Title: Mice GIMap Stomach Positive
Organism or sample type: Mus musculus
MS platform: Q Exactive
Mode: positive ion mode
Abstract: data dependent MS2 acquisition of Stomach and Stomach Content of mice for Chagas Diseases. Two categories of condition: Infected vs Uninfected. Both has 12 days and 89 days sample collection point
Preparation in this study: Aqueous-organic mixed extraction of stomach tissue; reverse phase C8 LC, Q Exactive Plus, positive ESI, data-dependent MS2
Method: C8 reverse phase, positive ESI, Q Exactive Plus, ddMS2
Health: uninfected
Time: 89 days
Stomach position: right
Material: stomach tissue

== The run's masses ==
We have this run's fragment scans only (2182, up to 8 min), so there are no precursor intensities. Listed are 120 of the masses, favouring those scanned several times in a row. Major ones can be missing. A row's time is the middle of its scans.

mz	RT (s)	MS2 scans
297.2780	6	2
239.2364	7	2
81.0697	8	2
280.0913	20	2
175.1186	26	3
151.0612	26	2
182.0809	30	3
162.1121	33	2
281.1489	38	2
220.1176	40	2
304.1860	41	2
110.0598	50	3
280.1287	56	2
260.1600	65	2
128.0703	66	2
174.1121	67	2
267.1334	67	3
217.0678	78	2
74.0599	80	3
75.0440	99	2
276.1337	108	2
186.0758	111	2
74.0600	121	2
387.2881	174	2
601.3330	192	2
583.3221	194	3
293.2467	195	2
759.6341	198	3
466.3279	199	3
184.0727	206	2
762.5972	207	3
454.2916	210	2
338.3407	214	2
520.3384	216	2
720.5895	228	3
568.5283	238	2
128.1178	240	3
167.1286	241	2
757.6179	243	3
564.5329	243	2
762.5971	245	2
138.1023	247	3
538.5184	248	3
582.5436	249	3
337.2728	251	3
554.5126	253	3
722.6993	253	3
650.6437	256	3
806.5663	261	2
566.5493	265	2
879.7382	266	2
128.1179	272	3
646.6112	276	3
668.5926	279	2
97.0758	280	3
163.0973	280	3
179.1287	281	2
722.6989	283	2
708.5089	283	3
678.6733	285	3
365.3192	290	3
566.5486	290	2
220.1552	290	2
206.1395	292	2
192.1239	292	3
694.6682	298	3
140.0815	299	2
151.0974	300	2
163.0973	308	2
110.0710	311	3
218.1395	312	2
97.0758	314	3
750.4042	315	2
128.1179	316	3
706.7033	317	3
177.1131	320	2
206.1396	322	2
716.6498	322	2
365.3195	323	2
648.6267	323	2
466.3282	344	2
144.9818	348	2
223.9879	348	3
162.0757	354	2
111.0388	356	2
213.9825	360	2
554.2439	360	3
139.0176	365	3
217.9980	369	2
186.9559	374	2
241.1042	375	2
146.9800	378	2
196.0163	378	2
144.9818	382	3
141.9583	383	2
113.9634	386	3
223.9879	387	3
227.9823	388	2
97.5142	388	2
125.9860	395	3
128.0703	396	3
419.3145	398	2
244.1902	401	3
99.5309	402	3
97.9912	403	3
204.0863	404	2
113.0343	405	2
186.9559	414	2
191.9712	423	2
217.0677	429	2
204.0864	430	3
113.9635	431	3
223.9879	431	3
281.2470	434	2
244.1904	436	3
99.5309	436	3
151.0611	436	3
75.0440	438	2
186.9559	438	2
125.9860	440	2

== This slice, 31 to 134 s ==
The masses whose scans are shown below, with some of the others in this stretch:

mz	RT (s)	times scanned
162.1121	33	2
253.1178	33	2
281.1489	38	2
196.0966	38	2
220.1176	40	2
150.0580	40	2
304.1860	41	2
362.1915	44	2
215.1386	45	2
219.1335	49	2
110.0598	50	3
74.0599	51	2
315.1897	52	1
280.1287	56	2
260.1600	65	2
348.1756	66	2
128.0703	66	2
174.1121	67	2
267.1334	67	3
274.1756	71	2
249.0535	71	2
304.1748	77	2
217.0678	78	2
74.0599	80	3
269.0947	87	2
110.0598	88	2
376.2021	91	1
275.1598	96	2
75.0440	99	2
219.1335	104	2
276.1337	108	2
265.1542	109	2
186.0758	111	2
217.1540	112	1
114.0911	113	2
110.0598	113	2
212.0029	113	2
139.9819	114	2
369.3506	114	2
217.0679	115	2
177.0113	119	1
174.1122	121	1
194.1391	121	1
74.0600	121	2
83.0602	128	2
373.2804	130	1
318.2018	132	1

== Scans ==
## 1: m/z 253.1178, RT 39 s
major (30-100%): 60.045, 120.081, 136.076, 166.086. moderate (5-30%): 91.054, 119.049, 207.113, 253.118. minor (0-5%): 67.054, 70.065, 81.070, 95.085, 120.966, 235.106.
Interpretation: Fragments: 166.086 C9H12NO2+, 136.076 C8H10NO+, 120.081 C8H10N+, 60.045 C2H6NO+. C12H16N2O4, [M+H]+: Ser-phe or an isomer (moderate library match). NC(CO)C(=O)NC(Cc1ccccc1)C(=O)O. Class: Organic acids and derivatives > Carboxylic acids and derivatives.

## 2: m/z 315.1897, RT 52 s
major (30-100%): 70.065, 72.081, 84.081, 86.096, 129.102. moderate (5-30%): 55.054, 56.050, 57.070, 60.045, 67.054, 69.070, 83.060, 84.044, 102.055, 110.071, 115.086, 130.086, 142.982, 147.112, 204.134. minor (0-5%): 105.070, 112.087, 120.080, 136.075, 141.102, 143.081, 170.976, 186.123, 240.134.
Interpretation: Fragments with one fitting formula: 129.102 C6H13N2O+, 86.096 C5H12N+, 84.081 C5H10N+, 72.081 C4H10N+, 70.065 C4H8N+. Candidate ion formulas, none certain: C15H27N2O5+, score 0.14. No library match.

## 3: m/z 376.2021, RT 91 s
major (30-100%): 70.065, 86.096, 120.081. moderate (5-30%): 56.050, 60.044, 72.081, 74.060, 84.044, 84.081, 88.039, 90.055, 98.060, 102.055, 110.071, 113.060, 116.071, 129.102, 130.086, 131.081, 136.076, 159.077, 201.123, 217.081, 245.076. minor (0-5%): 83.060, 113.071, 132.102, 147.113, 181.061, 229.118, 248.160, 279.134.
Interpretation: Fragments with one fitting formula: 120.081 C8H10N+, 86.096 C5H12N+, 84.081 C5H10N+, 84.044 C4H6NO+, 70.065 C4H8N+. No formula scored well. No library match.

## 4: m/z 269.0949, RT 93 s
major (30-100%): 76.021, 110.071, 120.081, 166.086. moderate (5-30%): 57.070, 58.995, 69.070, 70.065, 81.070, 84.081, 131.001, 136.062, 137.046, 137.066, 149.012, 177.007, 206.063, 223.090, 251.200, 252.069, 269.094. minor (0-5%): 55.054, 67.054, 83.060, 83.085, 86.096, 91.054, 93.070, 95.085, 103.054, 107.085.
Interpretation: Assigned ions: 206.063 C11H12NOS+, 166.086 C9H12NO2+, 120.081 C8H10N+, 76.021 C2H6NS+, 70.065 C4H8N+, 58.995 C2H3S+. Likely formula C12H16N2O3S ([M+H]+, ion C12H17N2O3S+). Likely class: Carboxylic acids and derivatives.
Structure candidates for C12H16N2O3S [M+H]+, most likely first:
Cysteinyl-phenylalanine, NC(CS)C(=O)NC(Cc1ccccc1)C(=O)O, p=57%
other, p=43%

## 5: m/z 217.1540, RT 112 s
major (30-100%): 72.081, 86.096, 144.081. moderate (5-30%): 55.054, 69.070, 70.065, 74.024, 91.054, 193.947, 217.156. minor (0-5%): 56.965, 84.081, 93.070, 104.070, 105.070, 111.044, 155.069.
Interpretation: Peaks explained: 86.096 C5H12N+, 72.081 C4H10N+, 70.065 C4H8N+. Likely formula C10H20N2O3 ([M+H]+, ion C10H21N2O3+).

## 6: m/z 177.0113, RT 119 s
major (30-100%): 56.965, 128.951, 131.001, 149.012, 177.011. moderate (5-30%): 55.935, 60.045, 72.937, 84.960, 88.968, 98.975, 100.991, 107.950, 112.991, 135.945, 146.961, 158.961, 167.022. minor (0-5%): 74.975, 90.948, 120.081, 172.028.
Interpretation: Tentative composition C8H5N2OS+. May be an in-source fragment. Some main peaks are unassigned, so the spectrum may be mixed.

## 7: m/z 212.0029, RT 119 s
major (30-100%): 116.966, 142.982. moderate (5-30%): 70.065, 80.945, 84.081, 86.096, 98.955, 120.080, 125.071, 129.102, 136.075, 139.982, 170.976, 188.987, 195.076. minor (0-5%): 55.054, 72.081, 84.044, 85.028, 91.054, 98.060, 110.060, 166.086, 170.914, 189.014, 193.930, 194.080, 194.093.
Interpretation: No formula scored well. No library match.

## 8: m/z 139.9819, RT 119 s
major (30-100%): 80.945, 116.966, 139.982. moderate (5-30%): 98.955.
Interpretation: Reads as inorganic or metal-containing ion.

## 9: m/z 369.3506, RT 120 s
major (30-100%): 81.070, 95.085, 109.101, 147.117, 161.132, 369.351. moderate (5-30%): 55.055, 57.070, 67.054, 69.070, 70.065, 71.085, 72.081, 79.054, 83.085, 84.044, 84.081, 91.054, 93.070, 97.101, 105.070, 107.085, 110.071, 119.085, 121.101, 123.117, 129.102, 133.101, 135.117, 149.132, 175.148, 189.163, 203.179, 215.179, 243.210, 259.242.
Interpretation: Fragments with one fitting formula: 161.132 C12H17+, 147.117 C11H15+, 109.101 C8H13+, 95.085 C7H11+, 81.070 C6H9+. No formula scored well. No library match.

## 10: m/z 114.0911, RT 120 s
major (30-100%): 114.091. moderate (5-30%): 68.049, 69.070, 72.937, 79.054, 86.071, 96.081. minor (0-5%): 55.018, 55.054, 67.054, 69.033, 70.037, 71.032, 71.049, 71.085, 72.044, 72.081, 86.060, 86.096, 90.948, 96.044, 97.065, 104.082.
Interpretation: Precursor loses H2O to 96.081, H2O + NH3 to 79.054, CH3NO to 69.070, C2H6O to 68.049. Fragments: 97.065 C6H9O+, 96.081 C6H10N+, 79.054 C6H7+, 72.044 C3H6NO+, 69.070 C5H9+, 68.049 C4H6N+. [M+H]+ of C6H11NO; best candidate, uncertain: Caprolactam, OC1=NCCCCC1.
Structure candidates, most likely first:
Caprolactam, OC1=NCCCCC1 as [M+H]+, p=53%
Aminocaproic acid, NCCCCCC(=O)O as [M+H-H2O]+, p=4%
other, p=43%

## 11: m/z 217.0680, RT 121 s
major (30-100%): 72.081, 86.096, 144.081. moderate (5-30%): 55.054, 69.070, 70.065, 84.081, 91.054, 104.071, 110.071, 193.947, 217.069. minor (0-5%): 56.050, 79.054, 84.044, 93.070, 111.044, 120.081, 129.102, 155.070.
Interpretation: Fragments with one fitting formula: 144.081 C10H10N+, 110.071 C5H8N3+, 91.054 C7H7+, 70.065 C4H8N+, 55.054 C4H7+. No formula scored well. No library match.

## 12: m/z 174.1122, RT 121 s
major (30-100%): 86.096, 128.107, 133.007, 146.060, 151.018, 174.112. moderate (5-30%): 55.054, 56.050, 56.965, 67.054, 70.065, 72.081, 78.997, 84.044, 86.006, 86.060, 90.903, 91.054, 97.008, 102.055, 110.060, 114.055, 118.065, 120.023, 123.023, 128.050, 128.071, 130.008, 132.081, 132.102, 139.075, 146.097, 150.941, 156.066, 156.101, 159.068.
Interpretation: Precursor loses H2O to 156.101, C2H2O to 132.102, CH2O2 to 128.107, C2H6O to 128.071. Assigned ions: 128.107 C7H14NO+, 128.071 C6H10NO2+, 86.096 C5H12N+, 72.081 C4H10N+. Likely formula C8H15NO3 ([M+H]+, ion C8H16NO3+).

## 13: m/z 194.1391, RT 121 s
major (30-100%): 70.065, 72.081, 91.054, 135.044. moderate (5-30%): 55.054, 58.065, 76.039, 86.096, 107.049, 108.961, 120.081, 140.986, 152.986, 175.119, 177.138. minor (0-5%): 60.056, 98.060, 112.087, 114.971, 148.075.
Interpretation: Fragments with one fitting formula: 86.096 C5H12N+, 76.039 C2H6NO2+, 72.081 C4H10N+, 58.065 C3H8N+. No formula scored well. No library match.

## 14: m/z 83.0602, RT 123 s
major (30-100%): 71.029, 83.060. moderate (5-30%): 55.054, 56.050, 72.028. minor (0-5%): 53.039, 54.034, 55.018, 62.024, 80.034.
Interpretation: Precursor loses HCN to 56.050. Peaks explained: 56.050 C3H6N+, 54.034 C3H4N+. Likely formula C4H6N2 ([M+H]+, ion C4H7N2+).

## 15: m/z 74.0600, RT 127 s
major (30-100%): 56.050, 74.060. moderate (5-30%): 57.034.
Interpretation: Precursor loses NH3 to 57.034, H2O to 56.050. Likely formula C3H7NO ([M+H]+, ion C3H8NO+). This scan alone may not settle the call.
Structure candidates for C3H7NO [M+H]+, most likely first:
Aminoacetone, CC(=O)CN, p=46%
other, p=54%

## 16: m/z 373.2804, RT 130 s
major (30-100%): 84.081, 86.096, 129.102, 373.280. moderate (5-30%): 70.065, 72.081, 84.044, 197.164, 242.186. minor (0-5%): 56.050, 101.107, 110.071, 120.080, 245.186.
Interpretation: Fragment formulas: 129.102 C6H13N2O+, 86.096 C5H12N+, 84.081 C5H10N+, 70.065 C4H8N+. [M+H]+ of C18H36N4O4; a weak lead is Lys-Ile-Leu, CCC(C)C(NC(=O)C(N)CCCCN)C(=O)NC(CC(C)C)C(=O)O or something close to it. Likely class: Polypeptides.

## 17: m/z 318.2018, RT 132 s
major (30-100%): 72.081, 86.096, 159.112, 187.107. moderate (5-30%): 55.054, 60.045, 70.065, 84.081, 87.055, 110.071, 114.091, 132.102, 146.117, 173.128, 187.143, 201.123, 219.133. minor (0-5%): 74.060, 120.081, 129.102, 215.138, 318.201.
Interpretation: Assigned product ions: 187.107 C8H15N2O3+, 173.128 C8H17N2O2+, 159.112 C7H15N2O2+, 86.096 C5H12N+, 72.081 C4H10N+, 60.045 C2H6NO+. Likely formula C14H27N3O5 ([M+H]+, ion C14H28N3O5+). Likely class: Carboxylic acids and derivatives.
Structure candidates for C14H27N3O5 [M+H]+, most likely first:
Ser-Val-Ile, CCC(C)C(NC(=O)C(NC(=O)C(N)CO)C(C)C)C(=O)O, p=20%
Ser-Val-Leu, CC(C)CC(NC(=O)C(NC(=O)C(N)CO)C(C)C)C(=O)O, p=15%
Ser-Leu-Val, CC(C)CC(NC(=O)C(N)CO)C(=O)NC(C(=O)O)C(C)C, p=7%
other, p=58%

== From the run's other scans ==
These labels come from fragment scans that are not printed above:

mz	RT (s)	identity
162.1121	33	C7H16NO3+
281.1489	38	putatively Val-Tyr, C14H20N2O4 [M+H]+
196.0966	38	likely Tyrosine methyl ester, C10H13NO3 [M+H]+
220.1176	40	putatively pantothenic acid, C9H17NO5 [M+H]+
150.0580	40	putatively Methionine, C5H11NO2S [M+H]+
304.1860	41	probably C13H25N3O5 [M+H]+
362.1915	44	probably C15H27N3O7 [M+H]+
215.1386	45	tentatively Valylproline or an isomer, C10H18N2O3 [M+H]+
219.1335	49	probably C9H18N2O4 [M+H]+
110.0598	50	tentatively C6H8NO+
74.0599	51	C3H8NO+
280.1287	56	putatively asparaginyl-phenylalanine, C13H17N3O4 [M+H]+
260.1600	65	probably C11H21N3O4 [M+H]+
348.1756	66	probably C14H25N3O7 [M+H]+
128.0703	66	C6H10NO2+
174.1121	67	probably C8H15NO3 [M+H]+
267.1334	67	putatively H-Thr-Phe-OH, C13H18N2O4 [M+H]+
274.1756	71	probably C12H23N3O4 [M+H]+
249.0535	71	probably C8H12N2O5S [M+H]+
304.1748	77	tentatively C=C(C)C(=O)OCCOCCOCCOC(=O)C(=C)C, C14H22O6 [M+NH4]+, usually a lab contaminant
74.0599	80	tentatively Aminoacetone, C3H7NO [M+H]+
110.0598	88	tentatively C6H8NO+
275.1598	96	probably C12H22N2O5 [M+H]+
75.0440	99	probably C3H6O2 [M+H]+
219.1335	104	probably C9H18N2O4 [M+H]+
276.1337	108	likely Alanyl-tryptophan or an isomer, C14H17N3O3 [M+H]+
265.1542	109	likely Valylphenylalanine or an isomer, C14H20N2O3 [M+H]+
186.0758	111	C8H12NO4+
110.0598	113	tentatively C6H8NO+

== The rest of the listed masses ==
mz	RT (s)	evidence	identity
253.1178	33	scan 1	tentatively Ser-phe or an isomer, C12H16N2O4 [M+H]+
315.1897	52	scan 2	unassigned
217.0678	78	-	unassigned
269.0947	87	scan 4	probably C12H16N2O3S [M+H]+
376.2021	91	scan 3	unassigned
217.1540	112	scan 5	probably C10H20N2O3 [M+H]+
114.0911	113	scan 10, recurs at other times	tentatively Caprolactam, C6H11NO [M+H]+, usually a lab contaminant (perhaps background, or a peak's tail)
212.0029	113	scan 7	unassigned
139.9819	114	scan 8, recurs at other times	probably an inorganic or metal-containing ion (perhaps background, or a peak's tail)
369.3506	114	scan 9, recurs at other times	unassigned (perhaps background, or a peak's tail)
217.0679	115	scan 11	unassigned
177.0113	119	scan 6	tentatively C8H5N2OS+ (the spectrum may be mixed)
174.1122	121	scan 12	probably C8H15NO3 [M+H]+
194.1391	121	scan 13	unassigned
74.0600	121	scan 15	probably C3H7NO [M+H]+
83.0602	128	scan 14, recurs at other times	probably C4H6N2 [M+H]+ (perhaps background, or a peak's tail)
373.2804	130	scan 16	tentatively Lys-Ile-Leu or an isomer, C18H36N4O4 [M+H]+
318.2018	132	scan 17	probably C14H27N3O5 [M+H]+